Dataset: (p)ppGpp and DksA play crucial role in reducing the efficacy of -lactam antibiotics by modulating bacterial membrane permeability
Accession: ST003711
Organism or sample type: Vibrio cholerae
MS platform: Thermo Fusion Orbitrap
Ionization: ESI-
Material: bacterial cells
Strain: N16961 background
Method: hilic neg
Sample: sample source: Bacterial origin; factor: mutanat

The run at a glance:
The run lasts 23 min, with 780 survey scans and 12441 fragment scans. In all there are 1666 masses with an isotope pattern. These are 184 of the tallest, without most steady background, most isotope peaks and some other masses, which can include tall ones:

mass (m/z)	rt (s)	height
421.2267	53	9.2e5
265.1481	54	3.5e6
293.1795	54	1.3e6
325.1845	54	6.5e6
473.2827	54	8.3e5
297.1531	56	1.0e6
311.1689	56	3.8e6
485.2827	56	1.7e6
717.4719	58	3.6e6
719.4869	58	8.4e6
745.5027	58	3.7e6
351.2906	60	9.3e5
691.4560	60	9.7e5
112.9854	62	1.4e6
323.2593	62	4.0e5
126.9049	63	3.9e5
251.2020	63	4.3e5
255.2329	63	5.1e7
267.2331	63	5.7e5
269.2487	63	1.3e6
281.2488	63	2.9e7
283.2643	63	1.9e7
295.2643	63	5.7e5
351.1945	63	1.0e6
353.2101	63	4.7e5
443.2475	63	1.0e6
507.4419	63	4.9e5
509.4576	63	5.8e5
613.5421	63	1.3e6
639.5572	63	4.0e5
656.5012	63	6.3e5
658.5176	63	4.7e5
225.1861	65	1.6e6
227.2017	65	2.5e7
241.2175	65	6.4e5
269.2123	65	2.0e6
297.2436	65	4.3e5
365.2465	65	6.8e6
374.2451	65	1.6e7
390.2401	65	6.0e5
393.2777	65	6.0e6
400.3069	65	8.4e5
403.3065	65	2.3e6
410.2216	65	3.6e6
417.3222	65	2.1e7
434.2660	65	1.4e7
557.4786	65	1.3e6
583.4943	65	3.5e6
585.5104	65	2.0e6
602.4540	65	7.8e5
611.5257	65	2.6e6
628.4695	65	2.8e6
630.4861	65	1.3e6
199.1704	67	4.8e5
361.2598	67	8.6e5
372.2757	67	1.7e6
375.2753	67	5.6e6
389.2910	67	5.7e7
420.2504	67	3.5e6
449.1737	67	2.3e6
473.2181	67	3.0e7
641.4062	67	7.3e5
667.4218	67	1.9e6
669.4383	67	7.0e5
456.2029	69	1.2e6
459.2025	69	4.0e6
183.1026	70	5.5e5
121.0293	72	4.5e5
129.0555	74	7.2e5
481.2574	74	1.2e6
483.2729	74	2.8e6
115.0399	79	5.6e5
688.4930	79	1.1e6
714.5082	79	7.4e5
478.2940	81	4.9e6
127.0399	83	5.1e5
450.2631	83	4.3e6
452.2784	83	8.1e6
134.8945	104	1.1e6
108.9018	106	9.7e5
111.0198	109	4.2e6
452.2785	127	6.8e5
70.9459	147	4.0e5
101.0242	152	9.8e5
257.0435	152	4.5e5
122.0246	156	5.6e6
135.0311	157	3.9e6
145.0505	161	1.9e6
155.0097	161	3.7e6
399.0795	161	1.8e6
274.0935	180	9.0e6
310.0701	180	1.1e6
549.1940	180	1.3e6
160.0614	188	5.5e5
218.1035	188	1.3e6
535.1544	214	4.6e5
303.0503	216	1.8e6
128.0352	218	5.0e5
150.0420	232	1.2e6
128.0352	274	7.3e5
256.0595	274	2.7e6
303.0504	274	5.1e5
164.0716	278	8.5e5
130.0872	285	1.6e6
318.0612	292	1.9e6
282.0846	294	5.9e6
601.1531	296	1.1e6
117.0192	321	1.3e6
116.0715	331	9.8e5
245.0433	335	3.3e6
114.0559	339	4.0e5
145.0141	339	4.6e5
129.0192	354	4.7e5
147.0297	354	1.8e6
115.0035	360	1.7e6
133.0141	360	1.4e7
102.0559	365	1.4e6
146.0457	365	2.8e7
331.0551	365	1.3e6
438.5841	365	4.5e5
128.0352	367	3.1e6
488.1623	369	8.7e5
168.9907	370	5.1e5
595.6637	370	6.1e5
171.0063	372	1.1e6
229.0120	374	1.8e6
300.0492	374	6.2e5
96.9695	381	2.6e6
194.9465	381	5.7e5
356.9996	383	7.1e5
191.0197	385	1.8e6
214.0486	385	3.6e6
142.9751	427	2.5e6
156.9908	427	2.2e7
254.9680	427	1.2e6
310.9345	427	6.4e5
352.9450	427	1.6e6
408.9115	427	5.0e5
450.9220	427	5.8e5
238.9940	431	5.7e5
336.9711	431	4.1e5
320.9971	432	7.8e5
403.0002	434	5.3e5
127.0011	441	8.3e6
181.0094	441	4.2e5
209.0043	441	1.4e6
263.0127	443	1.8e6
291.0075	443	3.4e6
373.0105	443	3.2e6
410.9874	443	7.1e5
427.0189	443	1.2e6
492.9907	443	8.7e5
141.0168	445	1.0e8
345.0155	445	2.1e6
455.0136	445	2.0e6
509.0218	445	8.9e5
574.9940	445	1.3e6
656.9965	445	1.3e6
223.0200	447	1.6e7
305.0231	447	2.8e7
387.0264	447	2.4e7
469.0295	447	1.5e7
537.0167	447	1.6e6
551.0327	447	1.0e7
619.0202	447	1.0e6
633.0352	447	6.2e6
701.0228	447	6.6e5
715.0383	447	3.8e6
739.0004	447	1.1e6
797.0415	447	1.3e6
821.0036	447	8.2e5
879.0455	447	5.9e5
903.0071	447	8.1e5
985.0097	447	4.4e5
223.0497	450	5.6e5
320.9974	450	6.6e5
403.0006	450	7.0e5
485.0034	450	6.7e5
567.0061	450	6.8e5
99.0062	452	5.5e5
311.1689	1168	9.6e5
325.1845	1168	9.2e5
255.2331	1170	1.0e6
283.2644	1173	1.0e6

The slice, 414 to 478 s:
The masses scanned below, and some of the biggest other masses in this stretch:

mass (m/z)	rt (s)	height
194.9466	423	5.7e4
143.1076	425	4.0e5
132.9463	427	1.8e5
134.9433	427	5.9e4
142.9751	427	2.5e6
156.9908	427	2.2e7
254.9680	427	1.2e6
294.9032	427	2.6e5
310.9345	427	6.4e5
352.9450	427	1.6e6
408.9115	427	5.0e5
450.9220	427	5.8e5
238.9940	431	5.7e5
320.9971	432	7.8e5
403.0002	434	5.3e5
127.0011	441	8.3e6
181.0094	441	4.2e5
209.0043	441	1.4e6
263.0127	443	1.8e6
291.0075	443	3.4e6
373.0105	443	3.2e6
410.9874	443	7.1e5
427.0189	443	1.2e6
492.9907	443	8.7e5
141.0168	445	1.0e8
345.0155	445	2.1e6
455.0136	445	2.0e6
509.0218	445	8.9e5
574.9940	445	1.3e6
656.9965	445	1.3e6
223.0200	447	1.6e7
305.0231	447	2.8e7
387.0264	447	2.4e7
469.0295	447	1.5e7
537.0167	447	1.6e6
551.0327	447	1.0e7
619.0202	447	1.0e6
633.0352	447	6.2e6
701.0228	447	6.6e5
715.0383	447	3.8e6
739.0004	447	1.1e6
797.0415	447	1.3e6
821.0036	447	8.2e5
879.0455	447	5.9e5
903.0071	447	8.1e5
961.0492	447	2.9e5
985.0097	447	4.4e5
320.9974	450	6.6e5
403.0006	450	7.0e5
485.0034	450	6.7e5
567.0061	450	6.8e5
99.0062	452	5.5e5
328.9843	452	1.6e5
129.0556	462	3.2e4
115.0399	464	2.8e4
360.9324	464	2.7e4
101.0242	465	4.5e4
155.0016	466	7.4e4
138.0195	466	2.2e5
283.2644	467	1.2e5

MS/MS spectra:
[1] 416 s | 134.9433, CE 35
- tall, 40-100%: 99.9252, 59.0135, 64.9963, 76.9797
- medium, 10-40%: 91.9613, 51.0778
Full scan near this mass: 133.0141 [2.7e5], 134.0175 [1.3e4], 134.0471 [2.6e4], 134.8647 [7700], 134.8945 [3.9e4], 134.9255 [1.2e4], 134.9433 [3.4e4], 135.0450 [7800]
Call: Reads as inorganic or metal-containing ion. A better scan would help confirm this. The spectrum may be mixed.

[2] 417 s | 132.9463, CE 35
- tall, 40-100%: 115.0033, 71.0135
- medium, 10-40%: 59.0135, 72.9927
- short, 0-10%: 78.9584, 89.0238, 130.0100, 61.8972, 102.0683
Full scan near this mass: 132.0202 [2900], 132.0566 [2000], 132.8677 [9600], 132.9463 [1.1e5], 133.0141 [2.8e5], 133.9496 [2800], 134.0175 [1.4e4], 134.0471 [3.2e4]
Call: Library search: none. No confident formula. The spectrum may be mixed.

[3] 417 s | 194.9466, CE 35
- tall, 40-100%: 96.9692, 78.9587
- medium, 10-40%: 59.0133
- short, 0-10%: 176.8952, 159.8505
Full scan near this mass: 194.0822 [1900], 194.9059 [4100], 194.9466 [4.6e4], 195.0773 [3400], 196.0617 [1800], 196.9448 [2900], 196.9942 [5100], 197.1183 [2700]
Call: Reads as salt cluster ion (C2H5O6PK-).

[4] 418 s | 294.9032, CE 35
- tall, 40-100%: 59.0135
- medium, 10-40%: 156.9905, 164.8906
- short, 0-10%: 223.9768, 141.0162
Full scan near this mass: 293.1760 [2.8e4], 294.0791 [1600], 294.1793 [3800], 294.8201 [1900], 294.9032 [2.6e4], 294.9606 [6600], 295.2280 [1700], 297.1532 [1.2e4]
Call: Reads as salt cluster ion (C4H6O8ClK2-).

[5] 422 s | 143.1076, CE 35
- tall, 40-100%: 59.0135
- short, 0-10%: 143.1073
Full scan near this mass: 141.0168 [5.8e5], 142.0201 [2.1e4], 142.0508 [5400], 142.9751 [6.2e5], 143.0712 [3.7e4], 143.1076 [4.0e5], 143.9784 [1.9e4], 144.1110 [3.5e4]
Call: Likely formula C8H16O2 ([M-H]-, ion C8H15O2-). A better scan would help confirm this. The spectrum may be mixed.
Candidates for C8H16O2 [M-H]-, with the chance of each:
octanoate, CCCCCCCC(=O)O (27%)
Hexyl acetate, CCCCCCOC(C)=O (3%)
none of these (70%)
Assigned peaks:
143.1073: C8H15O2- (precursor)
59.0135: C2H3O2- loss of C6H12

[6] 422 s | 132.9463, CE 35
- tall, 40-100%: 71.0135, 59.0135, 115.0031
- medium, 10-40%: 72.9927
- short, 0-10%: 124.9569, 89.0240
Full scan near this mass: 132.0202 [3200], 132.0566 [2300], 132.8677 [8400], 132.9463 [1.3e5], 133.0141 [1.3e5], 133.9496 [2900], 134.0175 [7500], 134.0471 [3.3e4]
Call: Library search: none. No confident formula. The spectrum may be mixed.

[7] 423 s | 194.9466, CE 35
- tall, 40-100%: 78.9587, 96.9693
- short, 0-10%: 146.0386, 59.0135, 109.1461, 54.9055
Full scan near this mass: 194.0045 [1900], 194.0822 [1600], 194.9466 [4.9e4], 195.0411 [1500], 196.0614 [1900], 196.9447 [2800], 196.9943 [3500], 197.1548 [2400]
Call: Reads as salt cluster ion (C2H5O6PK-).

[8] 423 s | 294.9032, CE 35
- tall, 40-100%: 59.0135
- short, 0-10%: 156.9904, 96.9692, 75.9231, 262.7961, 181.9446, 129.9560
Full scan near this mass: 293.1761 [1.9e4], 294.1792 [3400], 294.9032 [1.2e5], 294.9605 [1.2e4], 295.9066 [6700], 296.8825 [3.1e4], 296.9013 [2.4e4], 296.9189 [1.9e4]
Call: Reads as salt cluster ion (C4H6O8ClK2-).

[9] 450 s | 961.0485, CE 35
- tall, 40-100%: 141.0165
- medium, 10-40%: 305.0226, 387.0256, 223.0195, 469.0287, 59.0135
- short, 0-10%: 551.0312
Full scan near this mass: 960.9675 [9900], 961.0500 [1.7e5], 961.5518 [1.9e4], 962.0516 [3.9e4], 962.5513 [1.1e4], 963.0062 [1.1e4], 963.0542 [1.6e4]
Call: Reads as salt cluster ion (C24H36O24Na11-).

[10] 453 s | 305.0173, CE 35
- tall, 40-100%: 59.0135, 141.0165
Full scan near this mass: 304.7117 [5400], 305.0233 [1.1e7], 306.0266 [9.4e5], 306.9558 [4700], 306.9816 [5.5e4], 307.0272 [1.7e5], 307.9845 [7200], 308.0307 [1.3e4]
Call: Reads as salt cluster ion (C8H12O8Na3-).

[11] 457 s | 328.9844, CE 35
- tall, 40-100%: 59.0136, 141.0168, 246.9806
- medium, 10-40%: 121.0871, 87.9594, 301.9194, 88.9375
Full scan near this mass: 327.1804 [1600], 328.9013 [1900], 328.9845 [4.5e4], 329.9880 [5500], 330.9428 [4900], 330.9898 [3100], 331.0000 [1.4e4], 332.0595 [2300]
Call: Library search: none. No confident formula.

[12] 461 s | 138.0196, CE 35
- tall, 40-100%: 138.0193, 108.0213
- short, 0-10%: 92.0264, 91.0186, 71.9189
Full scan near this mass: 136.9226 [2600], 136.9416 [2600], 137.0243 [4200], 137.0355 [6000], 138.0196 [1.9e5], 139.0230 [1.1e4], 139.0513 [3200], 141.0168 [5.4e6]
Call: Likely formula C6H5NO3 ([M-H]-, ion C6H4NO3-).

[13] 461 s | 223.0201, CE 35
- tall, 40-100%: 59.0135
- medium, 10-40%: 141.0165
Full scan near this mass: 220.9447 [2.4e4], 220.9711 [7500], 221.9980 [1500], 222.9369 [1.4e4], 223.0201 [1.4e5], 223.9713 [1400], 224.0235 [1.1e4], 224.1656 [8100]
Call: Reads as salt cluster ion (C6H9O6Na2-).

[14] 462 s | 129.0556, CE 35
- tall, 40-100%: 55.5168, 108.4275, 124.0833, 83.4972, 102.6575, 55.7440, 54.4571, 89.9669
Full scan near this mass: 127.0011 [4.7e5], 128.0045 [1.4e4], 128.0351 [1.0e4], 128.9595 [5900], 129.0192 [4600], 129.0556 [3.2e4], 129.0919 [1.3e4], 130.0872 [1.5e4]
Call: Best ion formula, uncertain: C6H9O3-. A better scan would help confirm this. Some main peaks are unassigned, so the spectrum may be mixed.

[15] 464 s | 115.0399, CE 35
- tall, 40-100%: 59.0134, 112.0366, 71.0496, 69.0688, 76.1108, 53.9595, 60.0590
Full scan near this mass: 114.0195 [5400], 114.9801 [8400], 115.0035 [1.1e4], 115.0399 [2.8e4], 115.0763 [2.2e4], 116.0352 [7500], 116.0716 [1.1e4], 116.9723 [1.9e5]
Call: Best ion formula, uncertain: C5H7O3-. Some main peaks are unassigned, so the spectrum may be mixed. The spectrum may be mixed.

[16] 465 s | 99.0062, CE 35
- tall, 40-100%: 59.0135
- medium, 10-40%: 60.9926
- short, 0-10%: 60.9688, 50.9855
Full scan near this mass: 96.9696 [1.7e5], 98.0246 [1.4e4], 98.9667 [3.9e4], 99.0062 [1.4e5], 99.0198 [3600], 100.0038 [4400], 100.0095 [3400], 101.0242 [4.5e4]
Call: Reads as salt cluster ion (C2H4O3Na-). A better scan would help confirm this.

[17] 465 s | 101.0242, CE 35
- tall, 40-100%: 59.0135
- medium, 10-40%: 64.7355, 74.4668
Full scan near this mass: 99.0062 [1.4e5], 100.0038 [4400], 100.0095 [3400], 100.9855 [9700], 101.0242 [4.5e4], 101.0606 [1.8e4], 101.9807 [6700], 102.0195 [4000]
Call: Composition C4H5O3-; not identified further. A better scan would help confirm this.
Assigned peaks:
59.0135: C2H3O2- loss of C2H2O

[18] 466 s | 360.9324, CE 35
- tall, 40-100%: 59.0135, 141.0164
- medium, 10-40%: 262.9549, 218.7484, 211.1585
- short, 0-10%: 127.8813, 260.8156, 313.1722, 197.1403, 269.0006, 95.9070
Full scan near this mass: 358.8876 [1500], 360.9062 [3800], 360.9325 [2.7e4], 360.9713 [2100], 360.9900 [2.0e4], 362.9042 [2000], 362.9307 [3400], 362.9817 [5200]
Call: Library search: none. No confident formula. Losses from the precursor: H3PO4 to 262.9549.

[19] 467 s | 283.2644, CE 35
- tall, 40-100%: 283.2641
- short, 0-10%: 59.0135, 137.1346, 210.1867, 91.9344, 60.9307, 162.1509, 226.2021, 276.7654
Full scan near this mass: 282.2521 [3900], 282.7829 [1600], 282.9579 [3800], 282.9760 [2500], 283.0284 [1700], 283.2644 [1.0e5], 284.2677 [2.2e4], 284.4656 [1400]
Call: Composition C18H35O2-; not identified further.

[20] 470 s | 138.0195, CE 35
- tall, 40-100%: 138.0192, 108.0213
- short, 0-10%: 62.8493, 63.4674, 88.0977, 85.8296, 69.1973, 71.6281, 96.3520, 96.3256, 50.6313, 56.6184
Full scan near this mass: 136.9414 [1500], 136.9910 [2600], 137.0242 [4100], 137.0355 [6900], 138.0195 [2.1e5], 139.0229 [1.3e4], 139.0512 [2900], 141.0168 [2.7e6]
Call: Composition C6H4NO3-; not identified further. A better scan would help confirm this.

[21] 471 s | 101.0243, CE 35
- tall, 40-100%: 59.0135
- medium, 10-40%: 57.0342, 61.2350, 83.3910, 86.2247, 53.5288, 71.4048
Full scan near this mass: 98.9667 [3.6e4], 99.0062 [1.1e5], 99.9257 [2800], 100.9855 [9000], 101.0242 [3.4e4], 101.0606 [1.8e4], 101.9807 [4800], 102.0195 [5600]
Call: Composition C4H5O3-; not identified further.
Assigned peaks:
59.0135: C2H3O2- loss of C2H2O
57.0342: C3H5O- loss of CO2

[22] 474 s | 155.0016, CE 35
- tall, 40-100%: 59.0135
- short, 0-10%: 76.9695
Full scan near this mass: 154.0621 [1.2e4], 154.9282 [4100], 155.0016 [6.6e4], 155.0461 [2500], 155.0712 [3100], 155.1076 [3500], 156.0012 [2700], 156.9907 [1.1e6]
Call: Best ion formula, uncertain: C3H7O5S-. This spectrum alone may not be enough to confirm it.
Candidates for C3H8O5S [M-H]-, with the chance of each:
LLQ, O=S(=O)(O)CC(O)CO (45%)
2,2-dihydroxypropane-1-sulfonic acid, CC(O)(O)CS(=O)(=O)O (3%)
none of these (52%)
Assigned peaks:
59.0135: C2H3O2- loss of CH4O3S

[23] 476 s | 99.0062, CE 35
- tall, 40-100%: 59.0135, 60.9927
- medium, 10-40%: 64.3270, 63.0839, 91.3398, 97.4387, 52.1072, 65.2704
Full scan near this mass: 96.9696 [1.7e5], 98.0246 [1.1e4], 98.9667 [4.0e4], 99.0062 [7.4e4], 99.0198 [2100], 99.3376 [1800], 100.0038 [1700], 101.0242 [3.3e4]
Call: Reads as salt cluster ion (C2H4O3Na-). A better scan would help confirm this.

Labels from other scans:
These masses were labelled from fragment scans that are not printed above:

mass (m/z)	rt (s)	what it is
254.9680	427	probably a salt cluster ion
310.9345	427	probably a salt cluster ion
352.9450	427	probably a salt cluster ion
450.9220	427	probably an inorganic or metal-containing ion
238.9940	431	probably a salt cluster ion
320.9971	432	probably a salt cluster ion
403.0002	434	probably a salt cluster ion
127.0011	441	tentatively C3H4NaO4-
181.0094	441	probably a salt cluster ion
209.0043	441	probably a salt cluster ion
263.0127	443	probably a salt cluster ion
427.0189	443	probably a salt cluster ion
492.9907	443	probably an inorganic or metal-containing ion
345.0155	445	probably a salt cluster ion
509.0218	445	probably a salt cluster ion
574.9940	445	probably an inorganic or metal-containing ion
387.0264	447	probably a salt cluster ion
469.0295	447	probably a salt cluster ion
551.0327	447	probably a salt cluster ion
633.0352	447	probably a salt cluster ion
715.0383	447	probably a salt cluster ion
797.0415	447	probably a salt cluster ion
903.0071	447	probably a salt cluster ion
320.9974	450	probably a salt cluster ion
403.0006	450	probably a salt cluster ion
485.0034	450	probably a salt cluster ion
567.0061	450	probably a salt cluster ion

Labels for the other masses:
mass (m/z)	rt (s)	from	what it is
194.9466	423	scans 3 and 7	probably a salt cluster ion
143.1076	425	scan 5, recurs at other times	probably C8H16O2 [M-H]- (the spectrum may be mixed) (perhaps background, or a peak's tail)
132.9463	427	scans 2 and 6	no label
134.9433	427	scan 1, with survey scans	probably an isotope peak of 132.9463
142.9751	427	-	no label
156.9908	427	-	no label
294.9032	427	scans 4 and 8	probably a salt cluster ion
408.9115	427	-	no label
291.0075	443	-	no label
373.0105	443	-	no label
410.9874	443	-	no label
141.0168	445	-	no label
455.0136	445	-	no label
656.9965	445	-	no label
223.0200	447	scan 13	probably a salt cluster ion
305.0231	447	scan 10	probably a salt cluster ion
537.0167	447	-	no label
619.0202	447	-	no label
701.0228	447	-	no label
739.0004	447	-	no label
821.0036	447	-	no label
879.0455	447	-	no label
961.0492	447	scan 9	probably a salt cluster ion
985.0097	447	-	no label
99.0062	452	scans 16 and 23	probably a salt cluster ion
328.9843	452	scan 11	no label
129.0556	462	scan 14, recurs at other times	tentatively C6H9O3- (the spectrum may be mixed) (perhaps background, or a peak's tail)
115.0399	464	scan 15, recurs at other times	tentatively C5H7O3- (the spectrum may be mixed) (perhaps background, or a peak's tail)
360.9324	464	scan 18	no label
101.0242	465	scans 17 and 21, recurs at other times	probably C4H5O3- (perhaps background, or a peak's tail)
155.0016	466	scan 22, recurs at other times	tentatively C3H7O5S- (perhaps background, or a peak's tail)
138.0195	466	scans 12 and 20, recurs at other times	probably C6H5NO3 [M-H]- (perhaps background, or a peak's tail)
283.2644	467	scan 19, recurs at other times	probably C18H35O2- (perhaps background, or a peak's tail)